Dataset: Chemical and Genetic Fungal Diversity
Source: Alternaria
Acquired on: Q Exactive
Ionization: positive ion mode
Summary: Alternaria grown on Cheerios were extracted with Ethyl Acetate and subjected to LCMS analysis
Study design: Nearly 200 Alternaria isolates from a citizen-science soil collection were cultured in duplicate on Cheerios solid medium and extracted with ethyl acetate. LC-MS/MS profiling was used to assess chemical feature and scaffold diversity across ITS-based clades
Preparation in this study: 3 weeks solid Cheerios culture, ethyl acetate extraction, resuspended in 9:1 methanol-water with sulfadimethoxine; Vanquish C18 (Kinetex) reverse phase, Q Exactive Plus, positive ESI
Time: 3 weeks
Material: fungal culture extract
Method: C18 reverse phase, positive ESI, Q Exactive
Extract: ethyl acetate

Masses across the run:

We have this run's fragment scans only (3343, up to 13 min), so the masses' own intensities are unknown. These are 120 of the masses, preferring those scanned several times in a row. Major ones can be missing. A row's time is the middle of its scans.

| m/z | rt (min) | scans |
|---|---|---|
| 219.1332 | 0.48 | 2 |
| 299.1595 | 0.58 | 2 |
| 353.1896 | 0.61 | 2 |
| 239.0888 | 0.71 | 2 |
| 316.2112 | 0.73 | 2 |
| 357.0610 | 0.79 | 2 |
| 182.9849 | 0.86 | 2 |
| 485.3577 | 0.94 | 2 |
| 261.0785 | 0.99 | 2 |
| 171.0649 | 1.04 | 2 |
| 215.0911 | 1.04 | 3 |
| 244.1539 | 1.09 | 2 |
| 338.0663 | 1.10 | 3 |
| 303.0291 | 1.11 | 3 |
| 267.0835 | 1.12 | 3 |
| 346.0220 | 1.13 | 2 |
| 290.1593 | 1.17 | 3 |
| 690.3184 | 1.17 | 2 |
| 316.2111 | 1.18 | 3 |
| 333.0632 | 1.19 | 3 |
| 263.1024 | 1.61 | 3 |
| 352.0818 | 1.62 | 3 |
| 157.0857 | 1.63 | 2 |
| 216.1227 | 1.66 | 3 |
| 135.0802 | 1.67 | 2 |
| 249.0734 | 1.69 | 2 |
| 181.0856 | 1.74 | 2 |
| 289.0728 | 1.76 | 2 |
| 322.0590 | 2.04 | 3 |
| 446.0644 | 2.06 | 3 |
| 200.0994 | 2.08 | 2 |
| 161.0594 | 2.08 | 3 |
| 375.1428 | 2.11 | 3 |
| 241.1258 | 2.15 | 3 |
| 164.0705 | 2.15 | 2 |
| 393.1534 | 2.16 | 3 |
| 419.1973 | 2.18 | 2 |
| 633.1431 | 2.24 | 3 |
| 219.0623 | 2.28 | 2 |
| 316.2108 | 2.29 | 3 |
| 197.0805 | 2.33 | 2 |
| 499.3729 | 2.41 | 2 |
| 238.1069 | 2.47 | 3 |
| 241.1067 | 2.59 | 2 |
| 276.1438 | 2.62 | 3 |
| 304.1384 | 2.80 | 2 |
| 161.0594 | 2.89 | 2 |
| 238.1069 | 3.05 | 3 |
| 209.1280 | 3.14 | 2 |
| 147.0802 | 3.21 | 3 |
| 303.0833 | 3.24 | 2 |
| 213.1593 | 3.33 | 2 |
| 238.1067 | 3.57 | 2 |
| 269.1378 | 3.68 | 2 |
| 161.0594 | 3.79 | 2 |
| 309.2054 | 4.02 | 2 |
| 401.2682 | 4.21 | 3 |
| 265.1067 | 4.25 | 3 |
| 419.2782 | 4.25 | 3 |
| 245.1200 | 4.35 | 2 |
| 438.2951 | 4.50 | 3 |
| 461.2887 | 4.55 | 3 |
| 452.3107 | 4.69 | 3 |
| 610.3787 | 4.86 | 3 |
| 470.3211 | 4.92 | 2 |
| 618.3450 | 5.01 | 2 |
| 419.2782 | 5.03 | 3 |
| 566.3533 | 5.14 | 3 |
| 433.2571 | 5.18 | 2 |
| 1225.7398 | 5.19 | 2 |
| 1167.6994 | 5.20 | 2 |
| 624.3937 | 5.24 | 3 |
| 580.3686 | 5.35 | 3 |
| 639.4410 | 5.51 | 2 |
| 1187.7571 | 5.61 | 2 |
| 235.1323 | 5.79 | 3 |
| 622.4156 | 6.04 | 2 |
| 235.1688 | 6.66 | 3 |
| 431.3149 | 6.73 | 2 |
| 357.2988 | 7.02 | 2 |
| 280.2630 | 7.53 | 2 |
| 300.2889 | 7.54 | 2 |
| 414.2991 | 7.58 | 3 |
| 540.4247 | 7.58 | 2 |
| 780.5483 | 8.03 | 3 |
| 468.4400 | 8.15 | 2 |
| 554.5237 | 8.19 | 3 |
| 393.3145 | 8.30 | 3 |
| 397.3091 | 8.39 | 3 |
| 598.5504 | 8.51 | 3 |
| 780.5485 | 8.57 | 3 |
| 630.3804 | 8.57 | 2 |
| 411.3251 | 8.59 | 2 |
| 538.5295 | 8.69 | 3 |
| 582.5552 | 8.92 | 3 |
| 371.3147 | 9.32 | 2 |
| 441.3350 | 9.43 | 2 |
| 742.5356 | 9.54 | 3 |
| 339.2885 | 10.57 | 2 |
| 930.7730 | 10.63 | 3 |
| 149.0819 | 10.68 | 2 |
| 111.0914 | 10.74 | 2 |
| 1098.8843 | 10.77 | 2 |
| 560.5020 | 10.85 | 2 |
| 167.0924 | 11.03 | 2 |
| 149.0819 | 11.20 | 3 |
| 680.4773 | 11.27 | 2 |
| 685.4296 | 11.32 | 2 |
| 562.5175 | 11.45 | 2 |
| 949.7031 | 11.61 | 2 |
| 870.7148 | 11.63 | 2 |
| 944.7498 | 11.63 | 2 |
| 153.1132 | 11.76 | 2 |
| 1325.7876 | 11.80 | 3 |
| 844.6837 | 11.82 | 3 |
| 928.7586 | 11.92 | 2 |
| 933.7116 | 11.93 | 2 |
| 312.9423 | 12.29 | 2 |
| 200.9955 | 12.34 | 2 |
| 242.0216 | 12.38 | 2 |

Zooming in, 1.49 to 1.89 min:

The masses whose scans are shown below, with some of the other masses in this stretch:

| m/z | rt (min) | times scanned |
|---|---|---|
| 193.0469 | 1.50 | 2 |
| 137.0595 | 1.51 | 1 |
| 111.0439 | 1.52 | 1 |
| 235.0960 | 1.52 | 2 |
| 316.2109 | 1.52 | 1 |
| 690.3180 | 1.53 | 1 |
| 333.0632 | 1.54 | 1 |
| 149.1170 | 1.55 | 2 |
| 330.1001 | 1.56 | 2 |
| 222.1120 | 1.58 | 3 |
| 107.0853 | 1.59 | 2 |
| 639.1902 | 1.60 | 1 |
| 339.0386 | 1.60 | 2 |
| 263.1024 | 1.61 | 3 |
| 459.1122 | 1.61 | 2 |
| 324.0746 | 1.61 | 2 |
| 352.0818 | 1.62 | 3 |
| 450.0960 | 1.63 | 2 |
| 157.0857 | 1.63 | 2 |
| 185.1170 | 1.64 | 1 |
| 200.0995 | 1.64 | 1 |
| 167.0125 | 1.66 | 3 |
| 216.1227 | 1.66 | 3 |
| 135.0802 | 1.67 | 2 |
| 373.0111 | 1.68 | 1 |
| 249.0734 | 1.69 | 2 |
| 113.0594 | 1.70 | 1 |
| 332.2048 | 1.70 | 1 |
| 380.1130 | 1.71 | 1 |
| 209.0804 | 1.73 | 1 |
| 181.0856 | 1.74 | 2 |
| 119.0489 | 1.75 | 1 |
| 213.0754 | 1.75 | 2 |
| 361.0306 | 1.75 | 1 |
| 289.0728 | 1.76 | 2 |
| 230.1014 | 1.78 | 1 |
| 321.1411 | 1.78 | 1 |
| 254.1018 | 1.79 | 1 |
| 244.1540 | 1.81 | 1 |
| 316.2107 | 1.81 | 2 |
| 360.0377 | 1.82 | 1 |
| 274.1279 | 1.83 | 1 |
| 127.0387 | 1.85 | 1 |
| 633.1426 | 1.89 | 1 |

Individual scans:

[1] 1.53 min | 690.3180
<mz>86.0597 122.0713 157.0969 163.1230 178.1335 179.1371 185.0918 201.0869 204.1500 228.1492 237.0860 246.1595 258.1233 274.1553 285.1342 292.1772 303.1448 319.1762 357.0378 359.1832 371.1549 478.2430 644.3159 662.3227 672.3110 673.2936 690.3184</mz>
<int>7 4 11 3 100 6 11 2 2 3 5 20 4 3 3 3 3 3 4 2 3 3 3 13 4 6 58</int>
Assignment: Mass differences fit CO to 662.3227. Candidate ion formulas, none certain: C36H42F2N7O5+ 0.85; C30H44N9O10+ 0.14. The first would be C36H41F2N7O5 as [M+H]+. Under C36H42F2N7O5+: assigned ions: 673.2936 C36H39F2N6O5+, 672.3110 C36H40F2N7O4+, 662.3227 C35H42F2N7O4+, 258.1233 C14H16N3O2+, 246.1595 C14H20N3O+, 237.0860 C11H13N2O4+, 185.0918 C8H13N2O3+, 178.1335 C10H16N3+, 157.0969 C7H13N2O2+, 86.0597 C4H8NO+.

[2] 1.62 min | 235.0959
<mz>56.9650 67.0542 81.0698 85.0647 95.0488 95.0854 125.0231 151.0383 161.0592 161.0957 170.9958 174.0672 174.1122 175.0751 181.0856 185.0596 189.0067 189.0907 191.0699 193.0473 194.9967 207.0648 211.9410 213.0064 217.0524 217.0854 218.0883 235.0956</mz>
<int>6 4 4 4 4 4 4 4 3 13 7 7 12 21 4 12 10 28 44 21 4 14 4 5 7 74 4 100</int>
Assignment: Ion C13H15O4+, likely [M+H]+ of C13H14O4; structure open.
Peaks: 235.0956 C13H15O4+ (precursor); 217.0854 C13H13O3+ (loss of H2O); 207.0648 C11H11O4+ (loss of C2H4); 191.0699 C11H11O3+ (loss of C2H4O); 189.0907 C12H13O2+ (loss of CH2O2); 185.0596 C12H9O2+; 181.0856 C10H13O3+ (loss of C3H2O); 175.0751 C11H11O2+ (loss of C2H4O2); 161.0957 C11H13O+ (loss of C2H2O3); 161.0592 C10H9O2+ (loss of C3H6O2); 151.0383 C8H7O3+ (loss of C5H8O); 125.0231 C6H5O3+ (loss of C7H10O); 95.0854 C7H11+ (loss of C6H4O4); 95.0488 C6H7O+ (loss of C7H8O3); 85.0647 C5H9O+ (loss of C8H6O3); 81.0698 C6H9+ (loss of C7H6O4); 67.0542 C5H7+ (loss of C8H8O4)

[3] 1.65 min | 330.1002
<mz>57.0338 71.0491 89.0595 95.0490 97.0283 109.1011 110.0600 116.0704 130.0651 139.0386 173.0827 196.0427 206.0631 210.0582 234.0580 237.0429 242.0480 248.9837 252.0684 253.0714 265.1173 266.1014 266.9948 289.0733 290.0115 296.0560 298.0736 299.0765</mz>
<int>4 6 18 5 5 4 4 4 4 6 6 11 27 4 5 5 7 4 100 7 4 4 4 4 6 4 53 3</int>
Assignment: Ion C14H20NO6S+, likely [M+H]+ of C14H19NO6S; structure open.
Peaks: 298.0736 C13H16NO5S+ (loss of CH4O); 266.1014 C13H16NO5+ (loss of CH4OS); 252.0684 C12H14NO3S+ (loss of C2H6O3); 242.0480 C10H12NO4S+ (loss of C4H8O2); 237.0429 C8H13O6S+ (loss of C6H7N); 234.0580 C12H12NO2S+; 206.0631 C11H12NOS+ (loss of C3H8O5); 196.0427 C9H10NO2S+ (loss of C5H10O4); 139.0386 C7H7O3+ (loss of C7H13NO3S); 109.1011 C8H13+; 97.0283 C5H5O2+; 95.0490 C6H7O+; 89.0595 C4H9O2+; 71.0491 C4H7O+

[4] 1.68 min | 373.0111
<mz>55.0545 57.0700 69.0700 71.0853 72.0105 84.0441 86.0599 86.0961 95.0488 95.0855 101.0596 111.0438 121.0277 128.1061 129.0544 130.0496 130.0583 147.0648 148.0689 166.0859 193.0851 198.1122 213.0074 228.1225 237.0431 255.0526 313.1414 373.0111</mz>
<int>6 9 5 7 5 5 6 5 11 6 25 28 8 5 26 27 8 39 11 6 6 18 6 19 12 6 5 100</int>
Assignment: Small ions: 147.0648 C6H11O4+, 130.0496 C5H8NO3+, 129.0544 C6H9O3+, 111.0438 C6H7O2+, 101.0596 C5H9O2+, 95.0855 C7H11+, 95.0488 C6H7O+, 86.0961 C5H12N+, 86.0599 C4H8NO+, 84.0441 C4H6NO+, 71.0853 C5H11+, 69.0700 C5H9+, 57.0700 C4H9+, 55.0545 C4H7+.

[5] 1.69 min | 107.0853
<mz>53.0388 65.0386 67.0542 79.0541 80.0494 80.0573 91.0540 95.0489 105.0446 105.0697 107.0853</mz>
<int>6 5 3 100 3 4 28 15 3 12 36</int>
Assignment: Ion formula C8H11+; adduct and structure open.
Peaks: 107.0853 C8H11+ (precursor); 91.0540 C7H7+ (loss of CH4); 79.0541 C6H7+ (loss of C2H4); 65.0386 C5H5+ (loss of C3H6); 53.0388 C4H5+ (loss of C4H6)
Structure candidates for C8H12O [M+H-H2O]+, most likely first: 2,5-dimethylcyclohexa-2,4-dien-1-ol, CC1=CC=C(C)C(O)C1: 7%; 1,5-dimethylcyclohexa-2,4-dien-1-ol, CC1=CC=CC(C)(O)C1: 6%; 1,4-dimethylcyclohexa-2,4-dien-1-ol, CC1=CCC(C)(O)C=C1: 5%; other: 82%

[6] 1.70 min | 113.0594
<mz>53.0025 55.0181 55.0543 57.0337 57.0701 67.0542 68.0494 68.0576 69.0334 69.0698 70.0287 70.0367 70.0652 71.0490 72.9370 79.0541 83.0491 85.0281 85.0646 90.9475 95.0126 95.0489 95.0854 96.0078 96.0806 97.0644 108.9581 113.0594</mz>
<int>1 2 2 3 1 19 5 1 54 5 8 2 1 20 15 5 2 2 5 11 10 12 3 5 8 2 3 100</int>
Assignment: Ion formula C6H9O2+; adduct and structure open.
Peaks: 113.0594 C6H9O2+ (precursor); 95.0489 C6H7O+ (loss of H2O); 85.0646 C5H9O+ (loss of CO); 85.0281 C4H5O2+ (loss of C2H4); 71.0490 C4H7O+ (loss of C2H2O); 69.0698 C5H9+ (loss of CO2); 69.0334 C4H5O+ (loss of C2H4O); 67.0542 C5H7+ (loss of CH2O2); 57.0337 C3H5O+ (loss of C3H4O)
Structure candidates for C6H10O3 [M+H-H2O]+, most likely first: (Hydroxyethyl)methacrylate, C=C(C)C(=O)OCCO: 14%; other: 86%

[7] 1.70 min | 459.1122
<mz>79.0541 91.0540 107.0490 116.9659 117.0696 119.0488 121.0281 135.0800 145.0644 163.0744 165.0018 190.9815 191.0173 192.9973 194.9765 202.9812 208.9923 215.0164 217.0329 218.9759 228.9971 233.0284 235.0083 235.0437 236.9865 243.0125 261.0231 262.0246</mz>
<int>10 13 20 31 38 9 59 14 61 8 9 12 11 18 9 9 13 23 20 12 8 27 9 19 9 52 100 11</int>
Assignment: Reads as calcium adduct ion (CaC14H26N3O10Na+).

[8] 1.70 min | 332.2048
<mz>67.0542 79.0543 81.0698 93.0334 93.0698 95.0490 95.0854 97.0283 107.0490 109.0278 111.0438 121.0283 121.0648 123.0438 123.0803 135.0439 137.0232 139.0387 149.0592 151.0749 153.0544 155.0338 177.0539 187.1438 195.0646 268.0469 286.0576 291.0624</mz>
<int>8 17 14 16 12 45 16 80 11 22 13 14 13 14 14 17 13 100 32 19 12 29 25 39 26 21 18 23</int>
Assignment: Ion C16H30NO6+, likely [M+NH4]+ of C16H26O6; structure open.
Peaks: 177.0539 C10H9O3+; 155.0338 C7H7O4+; 153.0544 C8H9O3+; 151.0749 C9H11O2+; 149.0592 C9H9O2+; 139.0387 C7H7O3+; 137.0232 C7H5O3+; 135.0439 C8H7O2+; 123.0803 C8H11O+; 123.0438 C7H7O2+; 121.0648 C8H9O+; 121.0283 C7H5O2+; 111.0438 C6H7O2+; 109.0278 C6H5O2+; 107.0490 C7H7O+; 97.0283 C5H5O2+; 95.0854 C7H11+; 95.0490 C6H7O+; 93.0698 C7H9+; 93.0334 C6H5O+; 81.0698 C6H9+; 79.0543 C6H7+; 67.0542 C5H7+

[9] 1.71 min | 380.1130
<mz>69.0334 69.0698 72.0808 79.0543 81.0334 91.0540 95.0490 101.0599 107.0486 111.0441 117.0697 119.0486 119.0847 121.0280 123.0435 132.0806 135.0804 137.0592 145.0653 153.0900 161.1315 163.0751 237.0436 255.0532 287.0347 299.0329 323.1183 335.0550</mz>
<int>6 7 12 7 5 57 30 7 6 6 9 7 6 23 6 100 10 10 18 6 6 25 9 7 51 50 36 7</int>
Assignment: Small ions: 135.0804 C9H11O+, 132.0806 C9H10N+, 123.0435 C7H7O2+, 117.0697 C9H9+, 111.0441 C6H7O2+, 107.0486 C7H7O+, 101.0599 C5H9O2+, 95.0490 C6H7O+, 91.0540 C7H7+, 81.0334 C5H5O+, 79.0543 C6H7+, 72.0808 C4H10N+, 69.0698 C5H9+, 69.0334 C4H5O+. Often a marker: 91.0540 (benzyl or tropylium); isomers are possible. Candidate ion formulas, none certain: C19H20ClN3NaO2+ 0.15.

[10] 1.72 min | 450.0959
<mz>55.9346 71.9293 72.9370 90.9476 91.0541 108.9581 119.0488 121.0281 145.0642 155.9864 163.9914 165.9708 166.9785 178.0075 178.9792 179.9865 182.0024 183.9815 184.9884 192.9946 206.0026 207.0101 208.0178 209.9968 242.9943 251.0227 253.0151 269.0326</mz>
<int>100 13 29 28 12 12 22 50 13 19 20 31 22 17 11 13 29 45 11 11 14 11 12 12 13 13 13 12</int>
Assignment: Small ions: 91.0541 C7H7+.

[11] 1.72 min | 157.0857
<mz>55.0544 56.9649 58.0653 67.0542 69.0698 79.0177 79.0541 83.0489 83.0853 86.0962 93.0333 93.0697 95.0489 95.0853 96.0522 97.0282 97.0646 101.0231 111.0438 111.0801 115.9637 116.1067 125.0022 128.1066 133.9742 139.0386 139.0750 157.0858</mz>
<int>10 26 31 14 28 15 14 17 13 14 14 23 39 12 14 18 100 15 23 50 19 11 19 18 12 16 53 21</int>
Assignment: Mass differences fit H2O to 139.0750, CH2O2 to 111.0801, C2H6O to 111.0438, C2H4O2 to 97.0646. Small ions: 111.0801 C7H11O+, 111.0438 C6H7O2+, 101.0231 C4H5O3+, 97.0646 C6H9O+, 97.0282 C5H5O2+, 95.0853 C7H11+, 95.0489 C6H7O+, 93.0697 C7H9+, 83.0853 C6H11+, 83.0489 C5H7O+, 79.0541 C6H7+, 69.0698 C5H9+, 67.0542 C5H7+, 55.0544 C4H7+.

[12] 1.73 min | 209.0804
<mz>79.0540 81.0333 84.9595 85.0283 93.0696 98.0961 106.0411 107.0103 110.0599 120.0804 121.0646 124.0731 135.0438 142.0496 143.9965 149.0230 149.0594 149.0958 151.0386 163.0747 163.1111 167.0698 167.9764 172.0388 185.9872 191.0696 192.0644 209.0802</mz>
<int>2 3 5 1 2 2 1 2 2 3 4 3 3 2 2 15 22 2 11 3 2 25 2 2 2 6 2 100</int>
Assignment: Precursor ion composition C11H13O4+; no structure assigned.
Peaks: 209.0802 C11H13O4+ (precursor); 191.0696 C11H11O3+ (loss of H2O); 167.0698 C9H11O3+ (loss of C2H2O); 163.0747 C10H11O2+ (loss of CH2O2); 151.0386 C8H7O3+ (loss of C3H6O); 149.0594 C9H9O2+ (loss of C2H4O2); 149.0230 C8H5O3+ (loss of C3H8O); 135.0438 C8H7O2+ (loss of C3H6O2); 121.0646 C8H9O+ (loss of C3H4O3); 93.0696 C7H9+ (loss of C4H4O4); 85.0283 C4H5O2+ (loss of C7H8O2); 81.0333 C5H5O+ (loss of C6H8O3); 79.0540 C6H7+ (loss of C5H6O4)

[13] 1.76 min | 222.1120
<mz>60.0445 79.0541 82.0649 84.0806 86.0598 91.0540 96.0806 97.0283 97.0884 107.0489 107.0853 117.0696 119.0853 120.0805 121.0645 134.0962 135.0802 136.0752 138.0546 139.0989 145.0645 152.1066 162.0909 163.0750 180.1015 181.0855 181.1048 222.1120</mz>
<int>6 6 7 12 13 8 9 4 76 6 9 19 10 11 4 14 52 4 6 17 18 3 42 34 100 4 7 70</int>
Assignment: Ion formula C12H16NO3+; adduct and structure open.
Peaks: 222.1120 C12H16NO3+ (precursor); 180.1015 C10H14NO2+ (loss of C2H2O); 163.0750 C10H11O2+ (loss of C2H5NO); 162.0909 C10H12NO+ (loss of C2H4O2); 145.0645 C10H9O+ (loss of C2H7NO2); 138.0546 C7H8NO2+ (loss of C5H8O); 135.0802 C9H11O+ (loss of C3H5NO2); 134.0962 C9H12N+ (loss of C3H4O3); 120.0805 C8H10N+ (loss of C4H6O3); 119.0853 C9H11+ (loss of C3H5NO3); 117.0696 C9H9+ (loss of C3H7NO3); 107.0853 C8H11+ (loss of C4H5NO3); 107.0489 C7H7O+ (loss of C5H9NO2); 96.0806 C6H10N+ (loss of C6H6O3); 91.0540 C7H7+ (loss of C5H9NO3); 86.0598 C4H8NO+ (loss of C8H8O2); 84.0806 C5H10N+ (loss of C7H6O3); 82.0649 C5H8N+ (loss of C7H8O3); 79.0541 C6H7+ (loss of C6H9NO3); 60.0445 C2H6NO+ (loss of C10H10O2)

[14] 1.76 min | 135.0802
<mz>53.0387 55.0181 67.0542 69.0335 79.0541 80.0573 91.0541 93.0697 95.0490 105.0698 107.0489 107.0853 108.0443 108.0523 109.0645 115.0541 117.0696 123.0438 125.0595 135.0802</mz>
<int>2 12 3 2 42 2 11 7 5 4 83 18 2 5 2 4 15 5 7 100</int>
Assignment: Ion formula C9H11O+; adduct and structure open.
Peaks: 135.0802 C9H11O+ (precursor); 117.0696 C9H9+ (loss of H2O); 107.0853 C8H11+ (loss of CO); 107.0489 C7H7O+ (loss of C2H4); 105.0698 C8H9+ (loss of CH2O); 95.0490 C6H7O+ (loss of C3H4); 93.0697 C7H9+ (loss of C2H2O); 91.0541 C7H7+ (loss of C2H4O); 79.0541 C6H7+ (loss of C3H4O); 67.0542 C5H7+ (loss of C4H4O); 55.0181 C3H3O+ (loss of C6H8)

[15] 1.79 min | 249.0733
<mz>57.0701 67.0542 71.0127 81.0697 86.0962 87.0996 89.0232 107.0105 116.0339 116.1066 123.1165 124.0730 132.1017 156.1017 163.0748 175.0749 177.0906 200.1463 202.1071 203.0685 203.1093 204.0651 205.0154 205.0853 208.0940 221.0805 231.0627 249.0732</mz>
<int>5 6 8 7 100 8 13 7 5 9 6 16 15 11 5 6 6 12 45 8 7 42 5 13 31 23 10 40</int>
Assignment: Small ions: 132.1017 C6H14NO2+, 116.1066 C6H14NO+, 116.0339 C4H6NO3+, 89.0232 C3H5O3+, 86.0962 C5H12N+, 81.0697 C6H9+, 71.0127 C3H3O2+, 67.0542 C5H7+, 57.0701 C4H9+. Often a marker: 86.0962 (leucine or isoleucine immonium); isomers are possible.

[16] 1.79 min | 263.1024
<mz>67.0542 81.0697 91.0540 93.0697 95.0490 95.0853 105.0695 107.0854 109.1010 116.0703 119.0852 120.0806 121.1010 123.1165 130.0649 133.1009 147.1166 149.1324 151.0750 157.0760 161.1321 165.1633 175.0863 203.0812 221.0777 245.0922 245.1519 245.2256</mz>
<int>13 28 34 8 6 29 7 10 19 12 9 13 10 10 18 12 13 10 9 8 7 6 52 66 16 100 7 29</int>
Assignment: Ion C13H15N2O4+, likely [M+H]+ of C13H14N2O4; structure open. Class: Carboxylic acids and derivatives.
Peaks: 245.0922 C13H13N2O3+ (loss of H2O); 203.0812 C11H11N2O2+ (loss of C2H4O2); 175.0863 C10H11N2O+ (loss of C3H4O3); 157.0760 C10H9N2+ (loss of C3H6O4); 151.0750 C9H11O2+ (loss of C4H4N2O2); 147.1166 C11H15+ (loss of C2N2O4); 133.1009 C10H13+ (loss of C3H2N2O4); 130.0649 C9H8N+ (loss of C4H7NO4); 121.1010 C9H13+ (loss of C4H2N2O4); 120.0806 C8H10N+ (loss of C5H5NO4); 119.0852 C9H11+ (loss of C4H4N2O4); 116.0703 C5H10NO2+ (loss of C8H5NO2); 107.0854 C8H11+ (loss of C5H4N2O4); 105.0695 C8H9+ (loss of C5H6N2O4); 95.0853 C7H11+ (loss of C6H4N2O4); 95.0490 C6H7O+ (loss of C7H8N2O3); 93.0697 C7H9+ (loss of C6H6N2O4); 91.0540 C7H7+ (loss of C6H8N2O4); 81.0697 C6H9+ (loss of C7H6N2O4); 67.0542 C5H7+ (loss of C8H8N2O4)
Structure candidates for C13H14N2O4 [M+H]+, most likely first: O=C(O)CC1NC(=O)C(Cc2ccccc2)NC1=O: 46%; other: 54%

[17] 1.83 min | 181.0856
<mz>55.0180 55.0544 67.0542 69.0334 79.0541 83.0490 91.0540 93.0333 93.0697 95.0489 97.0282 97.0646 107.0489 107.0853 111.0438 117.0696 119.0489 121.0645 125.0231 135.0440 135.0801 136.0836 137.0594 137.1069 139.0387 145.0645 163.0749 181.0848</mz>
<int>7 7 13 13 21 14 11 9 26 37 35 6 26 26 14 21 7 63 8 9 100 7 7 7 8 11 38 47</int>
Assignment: Ion formula C10H13O3+; adduct and structure open.
Peaks: 181.0848 C10H13O3+ (precursor); 163.0749 C10H11O2+ (loss of H2O); 145.0645 C10H9O+ (loss of 2 H2O); 139.0387 C7H7O3+ (loss of C3H6); 137.0594 C8H9O2+ (loss of C2H4O); 135.0801 C9H11O+ (loss of CH2O2); 135.0440 C8H7O2+ (loss of C2H6O); 125.0231 C6H5O3+ (loss of C4H8); 121.0645 C8H9O+ (loss of C2H4O2); 119.0489 C8H7O+ (loss of C2H6O2); 117.0696 C9H9+ (loss of CH2O2 + H2O); 111.0438 C6H7O2+ (loss of C4H6O); 107.0853 C8H11+ (loss of C2H2O3); 107.0489 C7H7O+ (loss of C3H6O2); 97.0646 C6H9O+ (loss of C4H4O2); 97.0282 C5H5O2+ (loss of C5H8O); 95.0489 C6H7O+ (loss of C4H6O2); 93.0697 C7H9+ (loss of C3H4O3); 93.0333 C6H5O+ (loss of C4H8O2); 91.0540 C7H7+ (loss of C3H6O3); 83.0490 C5H7O+ (loss of C5H6O2); 79.0541 C6H7+ (loss of C4H6O3); 69.0334 C4H5O+ (loss of C6H8O2); 67.0542 C5H7+ (loss of C5H6O3); 55.0544 C4H7+ (loss of C6H6O3); 55.0180 C3H3O+ (loss of C7H10O2)

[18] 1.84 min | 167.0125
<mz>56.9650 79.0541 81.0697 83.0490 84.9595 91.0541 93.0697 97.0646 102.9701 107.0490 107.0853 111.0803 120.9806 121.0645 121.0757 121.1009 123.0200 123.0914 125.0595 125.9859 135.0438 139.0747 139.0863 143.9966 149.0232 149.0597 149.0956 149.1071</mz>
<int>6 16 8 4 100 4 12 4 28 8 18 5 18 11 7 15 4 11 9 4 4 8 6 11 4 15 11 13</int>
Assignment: Reads as calcium adduct ion (CaC5H7N2O2+). This scan alone may not settle the call.

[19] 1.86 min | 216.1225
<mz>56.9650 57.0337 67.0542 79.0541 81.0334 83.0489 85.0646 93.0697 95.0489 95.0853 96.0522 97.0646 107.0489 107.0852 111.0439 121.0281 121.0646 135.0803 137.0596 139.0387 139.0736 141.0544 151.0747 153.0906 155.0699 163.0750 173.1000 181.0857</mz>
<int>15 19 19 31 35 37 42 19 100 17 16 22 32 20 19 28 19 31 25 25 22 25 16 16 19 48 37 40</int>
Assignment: Ion C10H18NO4+, likely [M+NH4]+ of C10H14O4; structure open.
Peaks: 181.0857 C10H13O3+ (loss of H2O + NH3); 163.0750 C10H11O2+ (loss of 2 H2O + NH3); 155.0699 C8H11O3+ (loss of C2H7NO); 153.0906 C9H13O2+ (loss of CH5NO2); 151.0747 C9H11O2+; 141.0544 C7H9O3+ (loss of C3H9NO); 139.0387 C7H7O3+; 137.0596 C8H9O2+; 135.0803 C9H11O+; 121.0646 C8H9O+; 121.0281 C7H5O2+; 111.0439 C6H7O2+ (loss of C4H11NO2); 107.0852 C8H11+ (loss of C2H7NO4); 107.0489 C7H7O+; 97.0646 C6H9O+ (loss of C4H9NO3); 95.0853 C7H11+ (loss of C3H7NO4); 95.0489 C6H7O+ (loss of C4H11NO3); 93.0697 C7H9+ (loss of C3H9NO4); 85.0646 C5H9O+ (loss of C5H9NO3); 83.0489 C5H7O+ (loss of C5H11NO3); 81.0334 C5H5O+ (loss of C5H13NO3); 79.0541 C6H7+ (loss of C4H11NO4); 67.0542 C5H7+ (loss of C5H11NO4); 57.0337 C3H5O+ (loss of C7H13NO3)

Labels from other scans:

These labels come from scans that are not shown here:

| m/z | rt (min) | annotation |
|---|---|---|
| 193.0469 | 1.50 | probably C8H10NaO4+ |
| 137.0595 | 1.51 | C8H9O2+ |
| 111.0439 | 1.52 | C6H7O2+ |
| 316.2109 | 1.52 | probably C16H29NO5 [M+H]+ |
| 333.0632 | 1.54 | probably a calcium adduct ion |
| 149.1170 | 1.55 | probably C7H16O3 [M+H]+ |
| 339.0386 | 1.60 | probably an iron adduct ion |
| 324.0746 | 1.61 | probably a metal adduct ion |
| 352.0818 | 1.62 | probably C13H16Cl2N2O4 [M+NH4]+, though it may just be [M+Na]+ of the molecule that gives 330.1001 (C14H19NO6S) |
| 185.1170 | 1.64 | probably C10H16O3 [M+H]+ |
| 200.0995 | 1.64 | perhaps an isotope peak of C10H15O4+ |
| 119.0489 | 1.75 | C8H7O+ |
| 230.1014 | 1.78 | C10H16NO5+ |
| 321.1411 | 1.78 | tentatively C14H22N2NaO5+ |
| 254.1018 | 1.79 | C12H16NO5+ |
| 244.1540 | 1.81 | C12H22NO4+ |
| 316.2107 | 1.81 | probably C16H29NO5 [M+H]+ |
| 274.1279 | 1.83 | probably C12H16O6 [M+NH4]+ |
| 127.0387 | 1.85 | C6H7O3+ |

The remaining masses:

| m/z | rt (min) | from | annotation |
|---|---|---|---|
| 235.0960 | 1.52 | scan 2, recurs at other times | probably C13H14O4 [M+H]+ (perhaps background, or a peak's tail) |
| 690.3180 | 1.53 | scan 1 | unassigned |
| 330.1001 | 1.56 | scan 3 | probably C14H19NO6S [M+H]+ |
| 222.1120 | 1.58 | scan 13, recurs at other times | C12H16NO3+ (perhaps background, or a peak's tail) |
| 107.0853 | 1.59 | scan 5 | C8H11+ |
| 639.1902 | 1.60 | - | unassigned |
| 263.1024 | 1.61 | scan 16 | probably C13H14N2O4 [M+H]+ |
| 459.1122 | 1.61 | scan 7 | probably a calcium adduct ion |
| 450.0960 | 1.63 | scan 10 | unassigned |
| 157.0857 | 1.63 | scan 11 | unassigned |
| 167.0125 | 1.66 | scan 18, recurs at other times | probably a calcium adduct ion (perhaps background, or a peak's tail) |
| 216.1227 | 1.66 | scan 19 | probably C10H14O4 [M+NH4]+ |
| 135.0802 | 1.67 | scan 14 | C9H11O+ |
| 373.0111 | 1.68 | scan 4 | unassigned |
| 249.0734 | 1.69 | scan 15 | unassigned |
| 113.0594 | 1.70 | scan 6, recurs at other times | C6H9O2+ (perhaps background, or a peak's tail) |
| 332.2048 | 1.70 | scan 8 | probably C16H26O6 [M+NH4]+ |
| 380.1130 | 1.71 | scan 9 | unassigned |
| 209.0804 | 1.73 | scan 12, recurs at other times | C11H13O4+ (perhaps background, or a peak's tail) |
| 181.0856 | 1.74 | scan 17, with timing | probably [M+H-H2O]+ of the molecule that gives 216.1227 (C10H14O4) |
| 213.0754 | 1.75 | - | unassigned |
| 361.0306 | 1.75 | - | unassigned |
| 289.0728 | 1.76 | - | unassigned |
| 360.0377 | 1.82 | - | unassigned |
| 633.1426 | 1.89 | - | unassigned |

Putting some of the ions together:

- At 1.66 min, 2 masses probably come from one molecule, C10H14O4: 216.1227 [M+NH4]+ and 181.0856 [M+H-H2O]+.